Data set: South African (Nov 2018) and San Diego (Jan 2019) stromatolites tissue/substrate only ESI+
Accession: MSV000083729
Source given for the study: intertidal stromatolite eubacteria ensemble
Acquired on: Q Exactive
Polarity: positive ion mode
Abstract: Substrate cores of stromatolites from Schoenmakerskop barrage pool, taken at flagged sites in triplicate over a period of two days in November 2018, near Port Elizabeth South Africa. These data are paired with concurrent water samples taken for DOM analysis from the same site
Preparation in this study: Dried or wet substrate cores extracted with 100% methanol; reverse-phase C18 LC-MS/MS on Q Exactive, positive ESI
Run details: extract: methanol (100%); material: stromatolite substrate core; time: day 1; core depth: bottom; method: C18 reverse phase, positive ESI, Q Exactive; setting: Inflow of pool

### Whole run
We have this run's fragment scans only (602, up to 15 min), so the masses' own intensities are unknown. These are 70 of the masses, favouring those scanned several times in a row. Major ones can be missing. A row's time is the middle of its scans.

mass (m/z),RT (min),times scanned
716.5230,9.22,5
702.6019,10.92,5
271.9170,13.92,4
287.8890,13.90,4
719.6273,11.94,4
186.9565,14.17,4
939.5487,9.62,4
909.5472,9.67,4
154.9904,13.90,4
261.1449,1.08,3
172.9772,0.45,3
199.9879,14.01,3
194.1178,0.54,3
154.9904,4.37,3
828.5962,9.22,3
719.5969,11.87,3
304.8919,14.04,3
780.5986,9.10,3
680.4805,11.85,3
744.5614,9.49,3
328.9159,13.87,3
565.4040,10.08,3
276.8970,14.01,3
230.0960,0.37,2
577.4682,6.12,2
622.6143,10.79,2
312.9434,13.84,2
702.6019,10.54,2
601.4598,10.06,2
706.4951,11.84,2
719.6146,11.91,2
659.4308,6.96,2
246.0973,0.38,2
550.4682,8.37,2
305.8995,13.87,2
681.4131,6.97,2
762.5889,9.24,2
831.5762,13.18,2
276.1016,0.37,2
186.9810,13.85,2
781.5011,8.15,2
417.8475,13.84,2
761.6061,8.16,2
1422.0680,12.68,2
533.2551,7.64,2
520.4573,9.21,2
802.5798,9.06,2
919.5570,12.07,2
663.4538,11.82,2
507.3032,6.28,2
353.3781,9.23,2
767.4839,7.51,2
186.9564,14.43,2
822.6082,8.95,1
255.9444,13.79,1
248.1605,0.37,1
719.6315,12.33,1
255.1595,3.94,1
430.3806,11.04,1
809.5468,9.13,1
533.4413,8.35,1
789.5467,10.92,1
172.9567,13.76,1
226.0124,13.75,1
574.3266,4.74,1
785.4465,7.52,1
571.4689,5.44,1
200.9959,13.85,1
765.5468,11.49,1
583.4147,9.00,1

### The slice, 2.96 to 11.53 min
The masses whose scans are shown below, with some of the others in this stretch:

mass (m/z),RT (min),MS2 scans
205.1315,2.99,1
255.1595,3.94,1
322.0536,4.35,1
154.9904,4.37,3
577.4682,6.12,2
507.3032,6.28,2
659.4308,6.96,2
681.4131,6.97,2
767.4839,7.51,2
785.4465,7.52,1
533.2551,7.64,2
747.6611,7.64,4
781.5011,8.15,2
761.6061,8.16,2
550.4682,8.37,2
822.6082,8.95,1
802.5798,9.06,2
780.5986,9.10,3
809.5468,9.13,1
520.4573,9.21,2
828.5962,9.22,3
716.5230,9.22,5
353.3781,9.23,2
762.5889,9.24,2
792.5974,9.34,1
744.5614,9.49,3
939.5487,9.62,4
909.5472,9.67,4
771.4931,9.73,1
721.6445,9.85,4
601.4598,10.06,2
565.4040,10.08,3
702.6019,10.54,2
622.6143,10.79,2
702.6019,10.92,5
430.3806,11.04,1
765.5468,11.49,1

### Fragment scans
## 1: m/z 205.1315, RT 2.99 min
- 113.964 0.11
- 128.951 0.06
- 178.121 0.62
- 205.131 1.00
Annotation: Composition C10H18N2NaO+; not identified further. This scan alone may not settle the call. Confidence 0.92.
Fragment ions:
  178.121: C9H17NNaO+
  205.131: C10H18N2NaO+ precursor

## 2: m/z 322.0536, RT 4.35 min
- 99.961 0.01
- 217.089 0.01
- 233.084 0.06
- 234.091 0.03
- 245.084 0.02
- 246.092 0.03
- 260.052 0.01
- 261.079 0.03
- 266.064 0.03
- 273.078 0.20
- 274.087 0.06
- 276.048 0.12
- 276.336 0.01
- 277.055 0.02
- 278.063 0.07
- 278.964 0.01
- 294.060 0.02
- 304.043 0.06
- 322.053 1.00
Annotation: C18H12NO3S+; most likely C18H11NO3S as [M+H]+. No structure assigned. Confidence 0.71.
Fragment ions:
  233.084: C16H11NO+•
  234.091: C16H12NO+
  245.084: C17H11NO+•
  246.092: C17H12NO+
  260.052: C17H10NS+
  261.079: C17H11NO2+•
  266.064: C16H12NOS+
  273.078: C18H11NO2+•
  274.087: C18H12NO2+
  276.048: C17H10NOS+
  278.063: C17H12NOS+
  294.060: C17H12NO2S+
  304.043: C18H10NO2S+
  322.053: C18H12NO3S+ precursor

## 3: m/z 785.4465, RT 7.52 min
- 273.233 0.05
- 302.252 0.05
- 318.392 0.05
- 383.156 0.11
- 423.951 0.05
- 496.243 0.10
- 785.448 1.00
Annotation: C43H62N4NaO8+; most likely C43H62N4O8 as [M+Na]+. No structure assigned. Another ion of the same compound would help confirm this. Confidence 0.78.
Fragment ions:
  273.233: C18H29N2+
  785.448: C43H62N4NaO8+ precursor

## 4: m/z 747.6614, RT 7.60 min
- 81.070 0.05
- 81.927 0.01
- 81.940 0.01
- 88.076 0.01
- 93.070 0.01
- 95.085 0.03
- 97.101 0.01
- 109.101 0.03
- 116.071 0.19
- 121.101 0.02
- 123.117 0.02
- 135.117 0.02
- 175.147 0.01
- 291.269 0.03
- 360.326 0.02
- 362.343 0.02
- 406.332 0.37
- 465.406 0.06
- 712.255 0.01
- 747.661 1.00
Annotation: By mass alone: 121.101 C9H13+, 116.071 C5H10NO2+, 109.101 C8H13+, 95.085 C7H11+, 81.070 C6H9+. Formula candidates: C46H87N2O5+, score 0.44. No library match.

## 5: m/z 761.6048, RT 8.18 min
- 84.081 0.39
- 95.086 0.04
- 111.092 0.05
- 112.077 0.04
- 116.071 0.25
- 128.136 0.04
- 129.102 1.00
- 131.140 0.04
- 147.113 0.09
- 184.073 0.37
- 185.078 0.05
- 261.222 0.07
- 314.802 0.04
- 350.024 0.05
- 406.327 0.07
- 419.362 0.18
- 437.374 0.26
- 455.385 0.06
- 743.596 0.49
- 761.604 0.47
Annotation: Losses from the precursor: H2O to 743.596. By mass alone: 147.113 C6H15N2O2+, 129.102 C6H13N2O+, 116.071 C5H10NO2+, 111.092 C6H11N2+, 84.081 C5H10N+. Possible markers: 84.081 (lysine or pipecolate immonium). Formula: undetermined. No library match.

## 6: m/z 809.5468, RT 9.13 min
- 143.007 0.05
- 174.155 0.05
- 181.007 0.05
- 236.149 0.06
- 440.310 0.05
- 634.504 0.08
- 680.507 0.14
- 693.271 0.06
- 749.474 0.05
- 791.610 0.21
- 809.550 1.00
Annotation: Best ion formula, uncertain: C44H83KO8P+. Another ion of the same compound would help confirm this.

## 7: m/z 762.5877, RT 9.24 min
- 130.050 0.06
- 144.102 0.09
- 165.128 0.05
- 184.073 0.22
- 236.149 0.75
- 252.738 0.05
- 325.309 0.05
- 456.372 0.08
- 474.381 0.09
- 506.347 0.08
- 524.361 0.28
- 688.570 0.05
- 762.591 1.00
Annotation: By mass alone: 130.050 C5H8NO3+. Formula: undetermined. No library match. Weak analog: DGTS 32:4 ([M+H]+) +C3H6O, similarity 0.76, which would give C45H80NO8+.

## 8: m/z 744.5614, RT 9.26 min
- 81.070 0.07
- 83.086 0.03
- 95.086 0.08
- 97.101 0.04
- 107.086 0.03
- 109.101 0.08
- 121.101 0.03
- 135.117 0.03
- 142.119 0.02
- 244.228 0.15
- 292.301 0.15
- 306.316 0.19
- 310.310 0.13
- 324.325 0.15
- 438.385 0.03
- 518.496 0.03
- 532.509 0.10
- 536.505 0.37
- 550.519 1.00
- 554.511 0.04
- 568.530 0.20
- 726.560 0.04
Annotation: C41H78NO10+; most likely C41H77NO10 as [M+H]+. No structure assigned. Confidence 0.91.
Ranked candidates:
  CCCCCCC=CCCCCCCCCCC(O)C(COC1OC(C(=O)O)C(O)C(O)C1O)NC(=O)C(O)CCCCCCCCCCCCC as [M+H]+ (9%)
  CCCCCCCCCCCCCCCCC(O)C(O)C(COC1OC(C(=O)O)C(O)C(O)C1O)NC(=O)C(O)CCCCCCCCCCCCC as [M+H-H2O]+ (in silico) (9%)
  CCCCCCCCCCCCC(O)C(=O)NC(COC1OC(C(=O)O)C(O)C(O)C1O)C(O)CCCCCCCCCC1CC1CCCCCC as [M+H]+ (9%)
  none of these (73%)
Fragment ions:
  81.070: C6H9+
  95.086: C7H11+
  109.101: C8H13+
  244.228: C14H30NO2+
  292.301: C20H38N+
  306.316: C21H40N+
  310.310: C20H40NO+
  324.325: C21H42NO+
  532.509: C35H66NO2+
  536.505: C34H66NO3+
  550.519: C35H68NO3+
  568.530: C35H70NO4+

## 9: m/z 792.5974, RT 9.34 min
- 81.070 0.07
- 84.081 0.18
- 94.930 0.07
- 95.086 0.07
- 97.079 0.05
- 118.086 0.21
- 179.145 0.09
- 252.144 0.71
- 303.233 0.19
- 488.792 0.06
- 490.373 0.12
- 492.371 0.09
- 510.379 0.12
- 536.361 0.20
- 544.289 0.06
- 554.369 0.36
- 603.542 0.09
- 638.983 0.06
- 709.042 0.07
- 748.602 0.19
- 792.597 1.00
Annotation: By mass alone: 118.086 C5H12NO2+, 95.086 C7H11+, 84.081 C5H10N+, 81.070 C6H9+. Possible markers: 84.081 (lysine or pipecolate immonium). Formula: undetermined. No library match.

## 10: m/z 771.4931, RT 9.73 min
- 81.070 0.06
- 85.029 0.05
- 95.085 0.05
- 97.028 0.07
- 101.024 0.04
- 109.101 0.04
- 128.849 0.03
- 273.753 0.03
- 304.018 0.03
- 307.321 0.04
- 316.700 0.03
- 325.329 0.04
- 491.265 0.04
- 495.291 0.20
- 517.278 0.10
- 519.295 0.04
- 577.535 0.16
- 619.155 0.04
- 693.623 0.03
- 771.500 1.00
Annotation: By mass alone: 109.101 C8H13+, 101.024 C4H5O3+, 95.085 C7H11+, 85.029 C4H5O2+, 81.070 C6H9+. Formula: undetermined. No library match.

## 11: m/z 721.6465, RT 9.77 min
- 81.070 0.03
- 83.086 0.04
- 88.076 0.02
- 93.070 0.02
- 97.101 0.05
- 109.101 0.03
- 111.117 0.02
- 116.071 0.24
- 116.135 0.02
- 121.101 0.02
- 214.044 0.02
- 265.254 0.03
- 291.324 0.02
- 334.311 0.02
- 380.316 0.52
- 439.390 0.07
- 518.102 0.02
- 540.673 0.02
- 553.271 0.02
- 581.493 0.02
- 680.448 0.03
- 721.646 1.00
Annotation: By mass alone: 116.071 C5H10NO2+, 109.101 C8H13+, 97.101 C7H13+, 83.086 C6H11+, 81.070 C6H9+. Formula candidates: C44H85N2O5+, score 0.17. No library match.

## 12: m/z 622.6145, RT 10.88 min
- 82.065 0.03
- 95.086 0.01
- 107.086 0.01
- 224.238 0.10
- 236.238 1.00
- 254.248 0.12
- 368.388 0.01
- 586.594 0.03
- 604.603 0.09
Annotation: Probably Cer 40:1;O2, C40H79NO3, as [M+H]+. Confidence 0.72.
Fragment ions:
  224.238: C15H30N+
  236.238: C16H30N+
  254.248: C16H32NO+
  604.603: C40H78NO2+

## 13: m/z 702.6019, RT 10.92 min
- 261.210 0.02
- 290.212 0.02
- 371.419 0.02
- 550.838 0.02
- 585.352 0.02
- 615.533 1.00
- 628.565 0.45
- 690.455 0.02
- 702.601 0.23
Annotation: Formula candidates: C44H80NO5+, score 0.71. The first would be C44H76O5 as [M+NH4]+. Under C44H80NO5+: peaks explained: 628.565 C41H74NO3+, 615.533 C40H71O4+. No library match.

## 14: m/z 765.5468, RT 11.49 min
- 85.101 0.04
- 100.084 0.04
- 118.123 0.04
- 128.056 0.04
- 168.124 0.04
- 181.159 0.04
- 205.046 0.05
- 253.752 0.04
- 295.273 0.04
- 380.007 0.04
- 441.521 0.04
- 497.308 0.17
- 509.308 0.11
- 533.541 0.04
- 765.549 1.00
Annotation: By mass alone: 168.124 C7H14N5+, 118.123 C6H16NO+, 85.101 C6H13+. Formula: undetermined. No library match.

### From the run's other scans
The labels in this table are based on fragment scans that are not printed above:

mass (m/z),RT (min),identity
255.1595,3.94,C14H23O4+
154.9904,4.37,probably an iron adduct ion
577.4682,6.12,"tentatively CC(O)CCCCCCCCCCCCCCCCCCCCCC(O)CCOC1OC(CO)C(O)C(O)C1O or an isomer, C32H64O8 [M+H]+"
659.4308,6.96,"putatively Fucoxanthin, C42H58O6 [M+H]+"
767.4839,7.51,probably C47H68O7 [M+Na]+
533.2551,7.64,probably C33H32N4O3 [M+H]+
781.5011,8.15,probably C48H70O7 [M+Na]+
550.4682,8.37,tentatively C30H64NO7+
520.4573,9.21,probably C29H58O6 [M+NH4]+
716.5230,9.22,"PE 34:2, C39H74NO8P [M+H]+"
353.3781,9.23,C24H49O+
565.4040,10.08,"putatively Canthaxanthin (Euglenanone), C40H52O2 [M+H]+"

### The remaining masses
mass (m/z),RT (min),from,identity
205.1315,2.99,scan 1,probably C10H18N2NaO+
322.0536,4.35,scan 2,probably C18H11NO3S [M+H]+
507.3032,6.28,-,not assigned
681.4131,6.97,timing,probably [M+Na]+ of the molecule that gives 659.4308 (putatively Fucoxanthin)
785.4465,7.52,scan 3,probably C43H62N4O8 [M+Na]+
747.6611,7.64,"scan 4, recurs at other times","not assigned (perhaps background, or a peak's tail)"
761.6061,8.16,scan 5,not assigned
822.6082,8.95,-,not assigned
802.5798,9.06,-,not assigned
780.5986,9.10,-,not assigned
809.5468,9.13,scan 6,tentatively C44H83KO8P+
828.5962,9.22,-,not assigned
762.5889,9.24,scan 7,not assigned
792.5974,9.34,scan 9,not assigned
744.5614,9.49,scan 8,probably C41H77NO10 [M+H]+
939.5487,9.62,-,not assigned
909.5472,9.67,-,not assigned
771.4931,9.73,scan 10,not assigned
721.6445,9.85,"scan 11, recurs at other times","not assigned (perhaps background, or a peak's tail)"
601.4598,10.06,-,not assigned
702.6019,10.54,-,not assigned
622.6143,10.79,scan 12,"likely Cer 40:1;O2, C40H79NO3 [M+H]+"
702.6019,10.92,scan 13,not assigned
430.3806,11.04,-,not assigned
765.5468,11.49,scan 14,not assigned

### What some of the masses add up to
- At 6.96 min, 2 masses probably come from one molecule, putatively Fucoxanthin (C42H58O6): 659.4308 [M+H]+ and 681.4131 [M+Na]+.